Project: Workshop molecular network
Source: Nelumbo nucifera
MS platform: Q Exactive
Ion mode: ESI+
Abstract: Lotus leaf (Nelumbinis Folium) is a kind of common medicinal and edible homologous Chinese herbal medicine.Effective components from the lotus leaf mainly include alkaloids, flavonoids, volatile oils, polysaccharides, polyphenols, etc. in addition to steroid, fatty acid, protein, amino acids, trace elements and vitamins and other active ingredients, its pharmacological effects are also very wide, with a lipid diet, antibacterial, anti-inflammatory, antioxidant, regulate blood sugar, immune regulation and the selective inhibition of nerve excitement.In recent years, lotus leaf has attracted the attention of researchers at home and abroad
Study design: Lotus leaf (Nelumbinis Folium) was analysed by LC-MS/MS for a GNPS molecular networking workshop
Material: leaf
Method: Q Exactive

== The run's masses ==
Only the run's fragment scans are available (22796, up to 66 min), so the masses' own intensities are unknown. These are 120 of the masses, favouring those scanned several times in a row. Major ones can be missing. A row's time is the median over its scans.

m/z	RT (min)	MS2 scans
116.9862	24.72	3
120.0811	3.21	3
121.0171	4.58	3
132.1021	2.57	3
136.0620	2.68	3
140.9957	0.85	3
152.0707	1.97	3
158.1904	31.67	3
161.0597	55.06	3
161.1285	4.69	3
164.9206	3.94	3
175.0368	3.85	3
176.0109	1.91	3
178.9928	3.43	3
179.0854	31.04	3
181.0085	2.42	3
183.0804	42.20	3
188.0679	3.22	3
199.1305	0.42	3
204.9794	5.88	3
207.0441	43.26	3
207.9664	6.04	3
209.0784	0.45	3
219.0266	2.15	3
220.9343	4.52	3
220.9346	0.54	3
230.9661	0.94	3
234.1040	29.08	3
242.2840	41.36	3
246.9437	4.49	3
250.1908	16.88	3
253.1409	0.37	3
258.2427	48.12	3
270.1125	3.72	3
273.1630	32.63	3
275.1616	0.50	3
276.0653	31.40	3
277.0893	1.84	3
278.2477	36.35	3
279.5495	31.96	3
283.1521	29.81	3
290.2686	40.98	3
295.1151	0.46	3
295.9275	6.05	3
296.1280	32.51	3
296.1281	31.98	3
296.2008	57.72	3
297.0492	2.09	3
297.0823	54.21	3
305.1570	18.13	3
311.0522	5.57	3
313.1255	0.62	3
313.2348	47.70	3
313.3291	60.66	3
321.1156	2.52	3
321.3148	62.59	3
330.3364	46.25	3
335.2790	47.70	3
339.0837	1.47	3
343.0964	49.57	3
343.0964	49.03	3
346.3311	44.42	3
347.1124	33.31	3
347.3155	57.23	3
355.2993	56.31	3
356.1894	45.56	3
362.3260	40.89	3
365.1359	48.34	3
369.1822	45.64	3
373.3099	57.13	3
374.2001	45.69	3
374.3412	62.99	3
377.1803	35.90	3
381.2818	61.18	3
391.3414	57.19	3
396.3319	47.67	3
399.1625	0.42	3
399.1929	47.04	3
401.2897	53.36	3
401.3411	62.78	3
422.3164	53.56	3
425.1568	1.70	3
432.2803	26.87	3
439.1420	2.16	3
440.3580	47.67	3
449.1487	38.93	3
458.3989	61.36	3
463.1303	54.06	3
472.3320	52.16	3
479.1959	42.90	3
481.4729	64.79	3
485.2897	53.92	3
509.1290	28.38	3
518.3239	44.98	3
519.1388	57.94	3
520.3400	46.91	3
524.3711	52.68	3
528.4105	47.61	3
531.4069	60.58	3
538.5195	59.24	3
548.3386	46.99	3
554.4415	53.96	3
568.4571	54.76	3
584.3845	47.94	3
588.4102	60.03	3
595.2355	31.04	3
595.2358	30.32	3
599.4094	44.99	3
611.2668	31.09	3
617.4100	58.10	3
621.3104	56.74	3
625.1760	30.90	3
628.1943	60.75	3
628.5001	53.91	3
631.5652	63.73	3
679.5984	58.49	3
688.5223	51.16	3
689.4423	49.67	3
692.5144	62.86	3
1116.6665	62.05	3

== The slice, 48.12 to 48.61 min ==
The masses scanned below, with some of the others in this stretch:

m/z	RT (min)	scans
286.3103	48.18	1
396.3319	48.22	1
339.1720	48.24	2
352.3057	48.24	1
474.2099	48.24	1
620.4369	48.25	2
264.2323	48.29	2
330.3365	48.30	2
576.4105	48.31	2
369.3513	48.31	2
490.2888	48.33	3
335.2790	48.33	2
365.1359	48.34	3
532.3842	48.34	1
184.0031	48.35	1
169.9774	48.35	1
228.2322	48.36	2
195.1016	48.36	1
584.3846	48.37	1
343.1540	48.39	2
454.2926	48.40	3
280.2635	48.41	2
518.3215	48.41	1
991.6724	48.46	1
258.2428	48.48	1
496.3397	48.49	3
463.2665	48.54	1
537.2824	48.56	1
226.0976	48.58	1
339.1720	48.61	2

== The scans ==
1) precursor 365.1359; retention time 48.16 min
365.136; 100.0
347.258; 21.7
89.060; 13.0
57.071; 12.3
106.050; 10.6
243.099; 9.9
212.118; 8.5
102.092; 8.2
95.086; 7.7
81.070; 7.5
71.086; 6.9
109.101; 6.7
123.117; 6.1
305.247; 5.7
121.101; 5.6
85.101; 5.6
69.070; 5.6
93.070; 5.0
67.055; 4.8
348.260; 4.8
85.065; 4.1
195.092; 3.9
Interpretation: Best ion formula, uncertain: C20H22NaO5+.
Annotated peaks: 365.136: C20H22NaO5+ precursor; 243.099: C13H16NaO3+; 212.118: C13H17NaO+•; 123.117: C9H15+; 121.101: C9H13+; 109.101: C8H13+; 95.086: C7H11+; 93.070: C7H9+; 85.101: C6H13+; 85.065: C5H9O+; 81.070: C6H9+; 71.086: C5H11+; 69.070: C5H9+; 67.055: C5H7+; 57.071: C4H9+

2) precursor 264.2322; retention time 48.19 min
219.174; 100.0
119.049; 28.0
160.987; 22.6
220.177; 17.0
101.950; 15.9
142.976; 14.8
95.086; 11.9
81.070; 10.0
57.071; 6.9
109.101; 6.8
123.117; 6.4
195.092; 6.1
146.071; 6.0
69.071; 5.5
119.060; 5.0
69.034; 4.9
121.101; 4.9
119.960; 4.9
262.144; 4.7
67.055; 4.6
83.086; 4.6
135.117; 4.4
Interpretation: Composition C17H30NO+; not identified further. Class: Benzene and substituted derivatives.
Annotated peaks: 219.174: C15H23O+ (C2H7N lost); 135.117: C10H15+; 123.117: C9H15+; 121.101: C9H13+; 119.049: C8H7O+; 109.101: C8H13+; 95.086: C7H11+; 83.086: C6H11+; 81.070: C6H9+; 69.071: C5H9+; 69.034: C4H5O+; 67.055: C5H7+; 57.071: C4H9+

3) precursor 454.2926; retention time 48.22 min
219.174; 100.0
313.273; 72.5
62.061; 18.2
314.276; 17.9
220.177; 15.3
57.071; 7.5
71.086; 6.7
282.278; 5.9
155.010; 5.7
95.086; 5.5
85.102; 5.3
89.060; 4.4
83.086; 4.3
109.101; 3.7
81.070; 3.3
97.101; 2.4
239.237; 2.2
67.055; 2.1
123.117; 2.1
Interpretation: Lipid: LPE 16:0 (C21H44NO7P, [M+H]+). Branching and the place of the chain on the backbone are not determined.
Annotated peaks: 219.174: C15H23O+; 155.010: C3H8O5P+; 95.086: C7H11+; 89.060: C4H9O2+; 85.102: C6H13+; 83.086: C6H11+; 71.086: C5H11+; 62.061: C2H8NO+; 57.071: C4H9+

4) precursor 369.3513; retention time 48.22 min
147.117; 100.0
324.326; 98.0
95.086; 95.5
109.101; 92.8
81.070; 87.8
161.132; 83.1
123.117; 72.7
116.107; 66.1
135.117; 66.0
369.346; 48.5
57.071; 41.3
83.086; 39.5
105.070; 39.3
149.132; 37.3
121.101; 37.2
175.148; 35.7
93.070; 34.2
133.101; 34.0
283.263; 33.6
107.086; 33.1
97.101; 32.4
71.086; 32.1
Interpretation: Composition C27H45+; not identified further. Class: Steroids and steroid derivatives.
Annotated peaks: 175.148: C13H19+; 161.132: C12H17+; 149.132: C11H17+; 147.117: C11H15+; 135.117: C10H15+; 133.101: C10H13+; 123.117: C9H15+; 121.101: C9H13+; 109.101: C8H13+; 107.086: C8H11+; 105.070: C8H9+; 97.101: C7H13+; 95.086: C7H11+; 93.070: C7H9+; 83.086: C6H11+; 81.070: C6H9+; 71.086: C5H11+; 57.071: C4H9+
Chance of each structure: Cholesterol, CC(C)CCCC(C)C1CCC2C3CC=C4CC(O)CCC4(C)C3CCC12C as [M+H-H2O]+ 0.29; 5-beta-cholestan-3-beta,6-beta-diol, CC(C)CCCC(C)C1CCC2C3CC(O)C4CC(O)CCC4(C)C3CCC12C as [M+H-2H2O]+ 0.10; CC(C)CCCC(C)C1CCC2C3CCC4CC(O)CC(O)C4(C)C3CCC12C as [M+H-2H2O]+ 0.05; 5beta-cholestane-3alpha,7alpha-diol, CC(C)CCCC(C)C1CCC2C3C(O)CC4CC(O)CCC4(C)C3CCC12C as [M+H-2H2O]+ 0.04; 5alpha-Hydroxycholesterol, CC(C)CCCC(C)C1CCC2C3CCC4(O)CC(O)CCC4(C)C3CCC12C as [M+H-2H2O]+ 0.03; other 0.49

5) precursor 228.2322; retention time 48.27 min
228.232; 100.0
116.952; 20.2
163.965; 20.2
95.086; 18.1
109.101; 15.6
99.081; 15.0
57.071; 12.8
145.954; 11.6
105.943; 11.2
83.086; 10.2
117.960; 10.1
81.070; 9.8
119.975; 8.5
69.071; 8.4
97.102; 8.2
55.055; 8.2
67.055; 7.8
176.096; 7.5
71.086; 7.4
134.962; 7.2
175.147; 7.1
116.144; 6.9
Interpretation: Best ion formula, uncertain: C14H30NO+. A better scan would help confirm this.

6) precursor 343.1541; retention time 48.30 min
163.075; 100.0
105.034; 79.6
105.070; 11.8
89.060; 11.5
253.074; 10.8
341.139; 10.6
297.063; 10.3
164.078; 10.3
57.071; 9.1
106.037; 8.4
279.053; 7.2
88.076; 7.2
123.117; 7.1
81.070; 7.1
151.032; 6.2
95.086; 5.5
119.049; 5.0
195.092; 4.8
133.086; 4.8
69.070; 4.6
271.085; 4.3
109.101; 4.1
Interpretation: [M+H]+ of C20H22O5; a weak lead is Di(propylene glycol) dibenzoate, CC(COCC(C)OC(=O)c1ccccc1)OC(=O)c1ccccc1 or something close to it.
Annotated peaks: 163.075: C10H11O2+; 123.117: C9H15+; 119.049: C8H7O+; 109.101: C8H13+; 105.070: C8H9+; 105.034: C7H5O+; 95.086: C7H11+; 81.070: C6H9+; 69.070: C5H9+; 57.071: C4H9+
Chance of each structure for C20H22O5 [M+H]+: Di(propylene glycol) dibenzoate, CC(COCC(C)OC(=O)c1ccccc1)OC(=O)c1ccccc1 0.41; 2-(2-benzoyloxypropoxy)propyl benzoate, CC(COC(=O)c1ccccc1)OCC(C)OC(=O)c1ccccc1 0.23; 3-(3-benzoyloxypropoxy)propyl benzoate, O=C(OCCCOCCCOC(=O)c1ccccc1)c1ccccc1 0.09; other 0.27

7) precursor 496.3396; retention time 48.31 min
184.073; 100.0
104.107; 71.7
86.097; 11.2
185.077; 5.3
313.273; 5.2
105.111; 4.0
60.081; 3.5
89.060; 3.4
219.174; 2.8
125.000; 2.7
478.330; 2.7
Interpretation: LPC 16:0, C24H50NO7P, [M+H]+; lysophosphatidylcholine by its class-specific fragments. The spectrum gives chain length, not branching or attachment site.
Annotated peaks: 313.273: C19H37O3+; 184.073: C5H15NO4P+; 104.107: C5H14NO+; 86.097: C5H12N+

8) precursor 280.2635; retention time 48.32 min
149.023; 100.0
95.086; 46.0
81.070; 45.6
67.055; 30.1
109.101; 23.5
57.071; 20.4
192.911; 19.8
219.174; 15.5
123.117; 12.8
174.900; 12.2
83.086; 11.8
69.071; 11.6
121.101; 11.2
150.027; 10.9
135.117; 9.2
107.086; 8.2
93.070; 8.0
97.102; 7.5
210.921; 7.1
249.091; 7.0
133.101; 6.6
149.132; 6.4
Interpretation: Composition C18H34NO+; not identified further.
Annotated peaks: 149.132: C11H17+; 135.117: C10H15+; 133.101: C10H13+; 123.117: C9H15+; 121.101: C9H13+; 109.101: C8H13+; 107.086: C8H11+; 97.102: C7H13+; 95.086: C7H11+; 93.070: C7H9+; 83.086: C6H11+; 81.070: C6H9+; 69.071: C5H9+; 67.055: C5H7+; 57.071: C4H9+

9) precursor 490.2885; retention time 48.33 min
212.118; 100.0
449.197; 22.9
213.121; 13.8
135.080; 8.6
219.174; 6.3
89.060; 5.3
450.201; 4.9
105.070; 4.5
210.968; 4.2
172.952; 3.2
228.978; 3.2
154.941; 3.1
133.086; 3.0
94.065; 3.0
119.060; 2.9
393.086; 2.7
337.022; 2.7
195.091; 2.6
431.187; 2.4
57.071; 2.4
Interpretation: Low-mass fragments fit 135.080 C9H11O+, 89.060 C4H9O2+. No confident formula. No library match.

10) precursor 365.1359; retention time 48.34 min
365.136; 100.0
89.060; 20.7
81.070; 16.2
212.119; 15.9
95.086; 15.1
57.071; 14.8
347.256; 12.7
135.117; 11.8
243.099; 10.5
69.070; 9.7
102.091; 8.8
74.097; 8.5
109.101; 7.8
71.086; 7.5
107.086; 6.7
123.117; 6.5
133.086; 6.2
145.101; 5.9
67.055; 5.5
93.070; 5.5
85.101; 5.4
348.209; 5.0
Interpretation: Appears at about the same time as scan 6, and the two masses fit one molecule, C20H22O5, as [M+H]+ there and [M+Na]+ here. That would make the ion C20H22NaO5+.
Annotated peaks: 365.136: C20H22NaO5+ precursor; 243.099: C13H16NaO3+; 145.101: C11H13+; 135.117: C10H15+; 123.117: C9H15+; 109.101: C8H13+; 107.086: C8H11+; 95.086: C7H11+; 93.070: C7H9+; 85.101: C6H13+; 81.070: C6H9+; 71.086: C5H11+; 69.070: C5H9+; 67.055: C5H7+; 57.071: C4H9+

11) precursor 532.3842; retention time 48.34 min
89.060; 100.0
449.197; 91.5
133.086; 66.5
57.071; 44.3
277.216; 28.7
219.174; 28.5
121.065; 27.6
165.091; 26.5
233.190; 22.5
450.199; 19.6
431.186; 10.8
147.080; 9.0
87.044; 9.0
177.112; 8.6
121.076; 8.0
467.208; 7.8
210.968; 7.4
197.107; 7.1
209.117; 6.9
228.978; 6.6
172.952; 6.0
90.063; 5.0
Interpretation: [M+NH4]+ of C28H50O8, probably CC(C)(C)CC(C)(C)c1ccc(OCCOCCOCCOCCOCCOCCOCCO)cc1. Class: Benzene and substituted derivatives.
Annotated peaks: 277.216: C18H29O2+ from *CCOCCOc1ccc(C(C)(C)CC(C)(C)C)cc1; 233.190: C16H25O+ from *CCOc1ccc(C(C)(C)CC(C)(C)C)cc1; 219.174: C15H23O+ from *COc1ccc(C(C)(C)CC(C)(C)C)cc1; 209.117: C12H17O3+; 165.091: C10H13O2+; 147.080: C10H11O+; 121.065: C8H9O+; 87.044: C4H7O2+; 57.071: C4H9+ from *C(C)(C)C
Chance of each structure for C28H50O8 [M+NH4]+: CC(C)(C)CC(C)(C)c1ccc(OCCOCCOCCOCCOCCOCCOCCO)cc1 0.74; other 0.26

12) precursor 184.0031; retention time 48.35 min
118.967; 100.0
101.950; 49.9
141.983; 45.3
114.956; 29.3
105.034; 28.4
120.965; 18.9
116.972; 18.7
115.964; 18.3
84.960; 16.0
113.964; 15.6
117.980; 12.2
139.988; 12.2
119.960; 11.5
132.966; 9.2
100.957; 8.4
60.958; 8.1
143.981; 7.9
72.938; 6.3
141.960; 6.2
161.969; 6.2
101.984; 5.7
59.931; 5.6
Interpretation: Likely inorganic or metal-containing ion.

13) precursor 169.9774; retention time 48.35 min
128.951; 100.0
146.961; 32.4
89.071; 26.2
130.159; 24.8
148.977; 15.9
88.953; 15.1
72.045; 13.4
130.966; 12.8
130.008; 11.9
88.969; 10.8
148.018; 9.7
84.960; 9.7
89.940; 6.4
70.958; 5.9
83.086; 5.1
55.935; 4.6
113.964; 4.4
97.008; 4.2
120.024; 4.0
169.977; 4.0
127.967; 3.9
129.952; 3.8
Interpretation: Likely inorganic or metal-containing ion.

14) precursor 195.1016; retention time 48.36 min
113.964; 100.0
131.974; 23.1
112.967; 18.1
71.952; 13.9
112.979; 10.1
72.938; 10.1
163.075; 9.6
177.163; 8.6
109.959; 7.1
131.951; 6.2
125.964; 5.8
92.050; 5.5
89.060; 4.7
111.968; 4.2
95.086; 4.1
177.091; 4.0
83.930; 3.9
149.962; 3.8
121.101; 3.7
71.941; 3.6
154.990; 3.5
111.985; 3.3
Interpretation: Best ion formula, uncertain: C11H15O3+. The call may need more than this one scan. Much of the strong signal is not assigned to this ion.

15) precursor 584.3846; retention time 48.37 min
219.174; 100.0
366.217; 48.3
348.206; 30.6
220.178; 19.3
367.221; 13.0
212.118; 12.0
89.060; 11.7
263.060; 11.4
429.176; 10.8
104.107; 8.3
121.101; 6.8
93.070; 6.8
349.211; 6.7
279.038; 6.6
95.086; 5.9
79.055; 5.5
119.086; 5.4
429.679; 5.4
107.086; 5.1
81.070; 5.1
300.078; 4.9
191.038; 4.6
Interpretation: Low-mass fragments fit 121.101 C9H13+, 119.086 C9H11+, 107.086 C8H11+, 104.107 C5H14NO+, 95.086 C7H11+, 93.070 C7H9+, 89.060 C4H9O2+, 81.070 C6H9+, 79.055 C6H7+. No confident formula. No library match.

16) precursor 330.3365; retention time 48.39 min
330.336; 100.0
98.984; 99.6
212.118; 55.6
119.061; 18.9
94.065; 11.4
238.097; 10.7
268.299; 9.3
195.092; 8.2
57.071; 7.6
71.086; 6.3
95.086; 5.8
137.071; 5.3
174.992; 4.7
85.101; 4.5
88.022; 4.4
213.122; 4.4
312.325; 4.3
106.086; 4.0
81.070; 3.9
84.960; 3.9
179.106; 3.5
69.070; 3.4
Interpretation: Low-mass fragments fit 119.061 C7H7N2+, 95.086 C7H11+, 94.065 C6H8N+. No confident formula. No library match.

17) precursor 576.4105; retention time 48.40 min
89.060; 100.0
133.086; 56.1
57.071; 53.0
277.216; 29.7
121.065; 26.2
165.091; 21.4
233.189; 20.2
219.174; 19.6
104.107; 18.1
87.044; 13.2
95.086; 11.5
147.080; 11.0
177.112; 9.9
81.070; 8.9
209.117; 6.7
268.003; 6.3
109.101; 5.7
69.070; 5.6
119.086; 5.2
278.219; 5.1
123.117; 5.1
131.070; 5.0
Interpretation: [M+NH4]+ of C30H54O9; best candidate, uncertain: Anapoe-X-114, CC(C)(C)CC(C)(C)c1ccc(OCCOCCOCCOCCOCCOCCOCCOCCO)cc1. Class: Benzene and substituted derivatives.
Annotated peaks: 277.216: C18H29O2+; 233.189: C16H25O+; 219.174: C15H23O+; 209.117: C12H17O3+; 177.112: C8H17O4+; 165.091: C10H13O2+; 147.080: C10H11O+; 133.086: C6H13O3+; 131.070: C6H11O3+; 123.117: C9H15+; 121.065: C8H9O+; 119.086: C9H11+; 109.101: C8H13+; 95.086: C7H11+; 89.060: C4H9O2+; 87.044: C4H7O2+; 81.070: C6H9+; 69.070: C5H9+; 57.071: C4H9+
Chance of each structure for C30H54O9 [M+NH4]+: Anapoe-X-114, CC(C)(C)CC(C)(C)c1ccc(OCCOCCOCCOCCOCCOCCOCCOCCO)cc1 0.69; other 0.31

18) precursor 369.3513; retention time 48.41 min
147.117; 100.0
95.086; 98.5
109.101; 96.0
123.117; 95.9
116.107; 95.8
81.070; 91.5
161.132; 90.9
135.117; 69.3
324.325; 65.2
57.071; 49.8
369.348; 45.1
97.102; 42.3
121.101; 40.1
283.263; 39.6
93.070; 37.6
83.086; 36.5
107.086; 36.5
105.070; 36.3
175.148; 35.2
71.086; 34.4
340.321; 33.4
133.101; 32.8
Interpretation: Low-mass fragments fit 161.132 C12H17+, 147.117 C11H15+, 135.117 C10H15+, 133.101 C10H13+, 123.117 C9H15+, 121.101 C9H13+, 116.107 C6H14NO+, 109.101 C8H13+, 107.086 C8H11+, 105.070 C8H9+, 97.102 C7H13+, 95.086 C7H11+, 93.070 C7H9+, 83.086 C6H11+, 81.070 C6H9+. No confident formula. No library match.

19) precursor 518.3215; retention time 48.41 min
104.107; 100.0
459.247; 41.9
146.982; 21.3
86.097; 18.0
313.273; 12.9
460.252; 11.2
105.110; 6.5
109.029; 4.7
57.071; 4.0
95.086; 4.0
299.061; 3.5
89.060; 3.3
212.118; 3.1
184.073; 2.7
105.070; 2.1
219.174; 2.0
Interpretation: Elutes with scan 7, and together they fit one molecule, C24H50NO7P, as [M+H]+ there and [M+Na]+ here. Lipid LPC 16:0 (C24H50NO7P, [M+Na]+), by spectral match.
Annotated peaks: 459.247: C21H41NaO7P+ (C3H9N lost); 313.273: C19H37O3+; 146.982: C2H5NaO4P+; 104.107: C5H14NO+; 95.086: C7H11+; 86.097: C5H12N+; 57.071: C4H9+

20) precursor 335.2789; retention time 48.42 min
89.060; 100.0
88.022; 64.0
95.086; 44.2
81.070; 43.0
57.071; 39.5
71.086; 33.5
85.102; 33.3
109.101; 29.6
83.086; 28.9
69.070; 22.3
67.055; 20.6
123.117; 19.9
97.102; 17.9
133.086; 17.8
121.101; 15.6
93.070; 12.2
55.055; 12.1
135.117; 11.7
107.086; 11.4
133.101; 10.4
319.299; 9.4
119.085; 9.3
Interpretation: C18H39O5+; most likely C18H38O5 as [M+H]+. No structure assigned.
Annotated peaks: 135.117: C10H15+; 133.101: C10H13+; 123.117: C9H15+; 121.101: C9H13+; 119.085: C9H11+; 109.101: C8H13+; 107.086: C8H11+; 97.102: C7H13+; 95.086: C7H11+; 93.070: C7H9+; 85.102: C6H13+; 83.086: C6H11+; 81.070: C6H9+; 71.086: C5H11+; 69.070: C5H9+; 67.055: C5H7+; 57.071: C4H9+; 55.055: C4H7+
Chance of each structure for C18H38O5 [M+H]+: 2-[2-[2-(2-decoxyethoxy)ethoxy]ethoxy]ethanol, CCCCCCCCCCOCCOCCOCCOCCO 0.22; other 0.78

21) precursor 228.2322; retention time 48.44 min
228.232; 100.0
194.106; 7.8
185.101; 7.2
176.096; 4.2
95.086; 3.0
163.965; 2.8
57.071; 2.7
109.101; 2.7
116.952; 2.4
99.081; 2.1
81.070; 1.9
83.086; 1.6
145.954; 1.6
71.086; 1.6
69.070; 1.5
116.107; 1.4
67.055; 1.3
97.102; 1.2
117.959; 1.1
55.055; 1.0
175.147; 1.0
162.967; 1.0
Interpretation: Best ion formula, uncertain: C14H30NO+.

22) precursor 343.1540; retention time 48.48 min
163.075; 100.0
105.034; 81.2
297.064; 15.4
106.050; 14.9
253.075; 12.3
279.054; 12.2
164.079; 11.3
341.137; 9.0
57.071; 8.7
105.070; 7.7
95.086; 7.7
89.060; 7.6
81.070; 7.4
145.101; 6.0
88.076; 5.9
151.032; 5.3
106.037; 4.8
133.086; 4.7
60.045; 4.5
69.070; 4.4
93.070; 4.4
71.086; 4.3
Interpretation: [M+H]+ of C20H22O5; a weak lead is Di(propylene glycol) dibenzoate, CC(COCC(C)OC(=O)c1ccccc1)OC(=O)c1ccccc1 or something close to it.
Annotated peaks: 163.075: C10H11O2+; 145.101: C11H13+; 105.070: C8H9+; 105.034: C7H5O+; 95.086: C7H11+; 93.070: C7H9+; 81.070: C6H9+; 71.086: C5H11+; 69.070: C5H9+; 57.071: C4H9+
Chance of each structure for C20H22O5 [M+H]+: Di(propylene glycol) dibenzoate, CC(COCC(C)OC(=O)c1ccccc1)OC(=O)c1ccccc1 0.42; 2-(2-benzoyloxypropoxy)propyl benzoate, CC(COC(=O)c1ccccc1)OCC(C)OC(=O)c1ccccc1 0.23; 3-(3-benzoyloxypropoxy)propyl benzoate, O=C(OCCCOCCCOC(=O)c1ccccc1)c1ccccc1 0.08; other 0.27

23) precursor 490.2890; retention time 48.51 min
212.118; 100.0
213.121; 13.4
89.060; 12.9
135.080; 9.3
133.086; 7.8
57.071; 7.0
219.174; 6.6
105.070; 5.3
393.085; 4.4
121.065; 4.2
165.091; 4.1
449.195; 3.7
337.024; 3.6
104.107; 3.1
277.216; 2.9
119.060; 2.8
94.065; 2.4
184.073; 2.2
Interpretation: Low-mass fragments fit 135.080 C9H11O+, 133.086 C6H13O3+, 105.070 C8H9+, 89.060 C4H9O2+. No confident formula. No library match.

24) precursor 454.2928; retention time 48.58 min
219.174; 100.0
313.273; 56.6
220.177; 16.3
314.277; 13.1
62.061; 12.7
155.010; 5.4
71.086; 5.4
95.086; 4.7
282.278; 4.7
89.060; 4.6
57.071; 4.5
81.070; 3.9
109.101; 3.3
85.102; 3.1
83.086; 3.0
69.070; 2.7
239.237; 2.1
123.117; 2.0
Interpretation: Level 3: LPE 16:0 | C21H44NO7P | [M+H]+.
Annotated peaks: 313.273: C19H37O3+; 219.174: C15H23O+; 155.010: C3H8O5P+; 95.086: C7H11+; 89.060: C4H9O2+; 71.086: C5H11+; 62.061: C2H8NO+; 57.071: C4H9+

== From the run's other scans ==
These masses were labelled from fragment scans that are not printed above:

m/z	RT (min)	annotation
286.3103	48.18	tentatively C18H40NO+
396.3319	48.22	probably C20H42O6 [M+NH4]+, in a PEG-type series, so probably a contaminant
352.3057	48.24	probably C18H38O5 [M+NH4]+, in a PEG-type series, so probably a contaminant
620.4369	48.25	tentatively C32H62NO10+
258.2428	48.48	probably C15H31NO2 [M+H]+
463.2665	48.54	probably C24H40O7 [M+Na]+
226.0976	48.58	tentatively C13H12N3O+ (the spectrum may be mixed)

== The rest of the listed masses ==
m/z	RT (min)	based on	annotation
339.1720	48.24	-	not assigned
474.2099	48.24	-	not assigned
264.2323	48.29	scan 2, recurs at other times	C17H30NO+ (perhaps background, or a peak's tail)
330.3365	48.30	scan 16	not assigned
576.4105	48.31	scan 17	tentatively Anapoe-X-114, C30H54O9 [M+NH4]+, usually a lab contaminant
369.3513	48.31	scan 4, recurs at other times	C27H45+ (perhaps background, or a peak's tail)
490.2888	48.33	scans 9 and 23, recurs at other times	not assigned (perhaps background, or a peak's tail)
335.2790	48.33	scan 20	probably C18H38O5 [M+H]+, in a PEG-type series, so probably a contaminant
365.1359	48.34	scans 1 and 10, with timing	probably [M+Na]+ of the molecule that gives 343.1540 (tentatively Di(propylene glycol) dibenzoate or an isomer), usually a lab contaminant
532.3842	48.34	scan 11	likely CC(C)(C)CC(C)(C)c1ccc(OCCOCCOCCOCCOCCOCCOCCO)cc1, C28H50O8 [M+NH4]+, usually a lab contaminant
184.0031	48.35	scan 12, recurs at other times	probably an inorganic or metal-containing ion (perhaps background, or a peak's tail)
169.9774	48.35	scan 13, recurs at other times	probably an inorganic or metal-containing ion (perhaps background, or a peak's tail)
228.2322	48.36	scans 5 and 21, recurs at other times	tentatively C14H30NO+ (perhaps background, or a peak's tail)
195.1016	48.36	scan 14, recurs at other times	tentatively C11H15O3+ (the spectrum may be mixed) (perhaps background, or a peak's tail)
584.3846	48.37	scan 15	not assigned
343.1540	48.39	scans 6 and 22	tentatively Di(propylene glycol) dibenzoate or an isomer, C20H22O5 [M+H]+, usually a lab contaminant
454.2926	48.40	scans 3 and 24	LPE 16:0, C21H44NO7P [M+H]+
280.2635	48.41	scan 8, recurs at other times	C18H34NO+ (perhaps background, or a peak's tail)
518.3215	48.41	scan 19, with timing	probably [M+Na]+ of the molecule that gives 496.3397 (LPC 16:0)
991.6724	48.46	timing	probably [2M+H]+ of the molecule that gives 496.3397 (LPC 16:0)
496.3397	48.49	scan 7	LPC 16:0, C24H50NO7P [M+H]+
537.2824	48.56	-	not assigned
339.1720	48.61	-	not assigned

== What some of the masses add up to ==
- At 48.39 min, 2 masses probably come from one molecule, tentatively Di(propylene glycol) dibenzoate or an isomer (C20H22O5), usually a lab contaminant: 343.1540 [M+H]+ and 365.1359 [M+Na]+.
- At 48.49 min, 3 masses probably come from one molecule, LPC 16:0 (C24H50NO7P): 496.3397 [M+H]+, 518.3215 [M+Na]+ and 991.6724 [2M+H]+.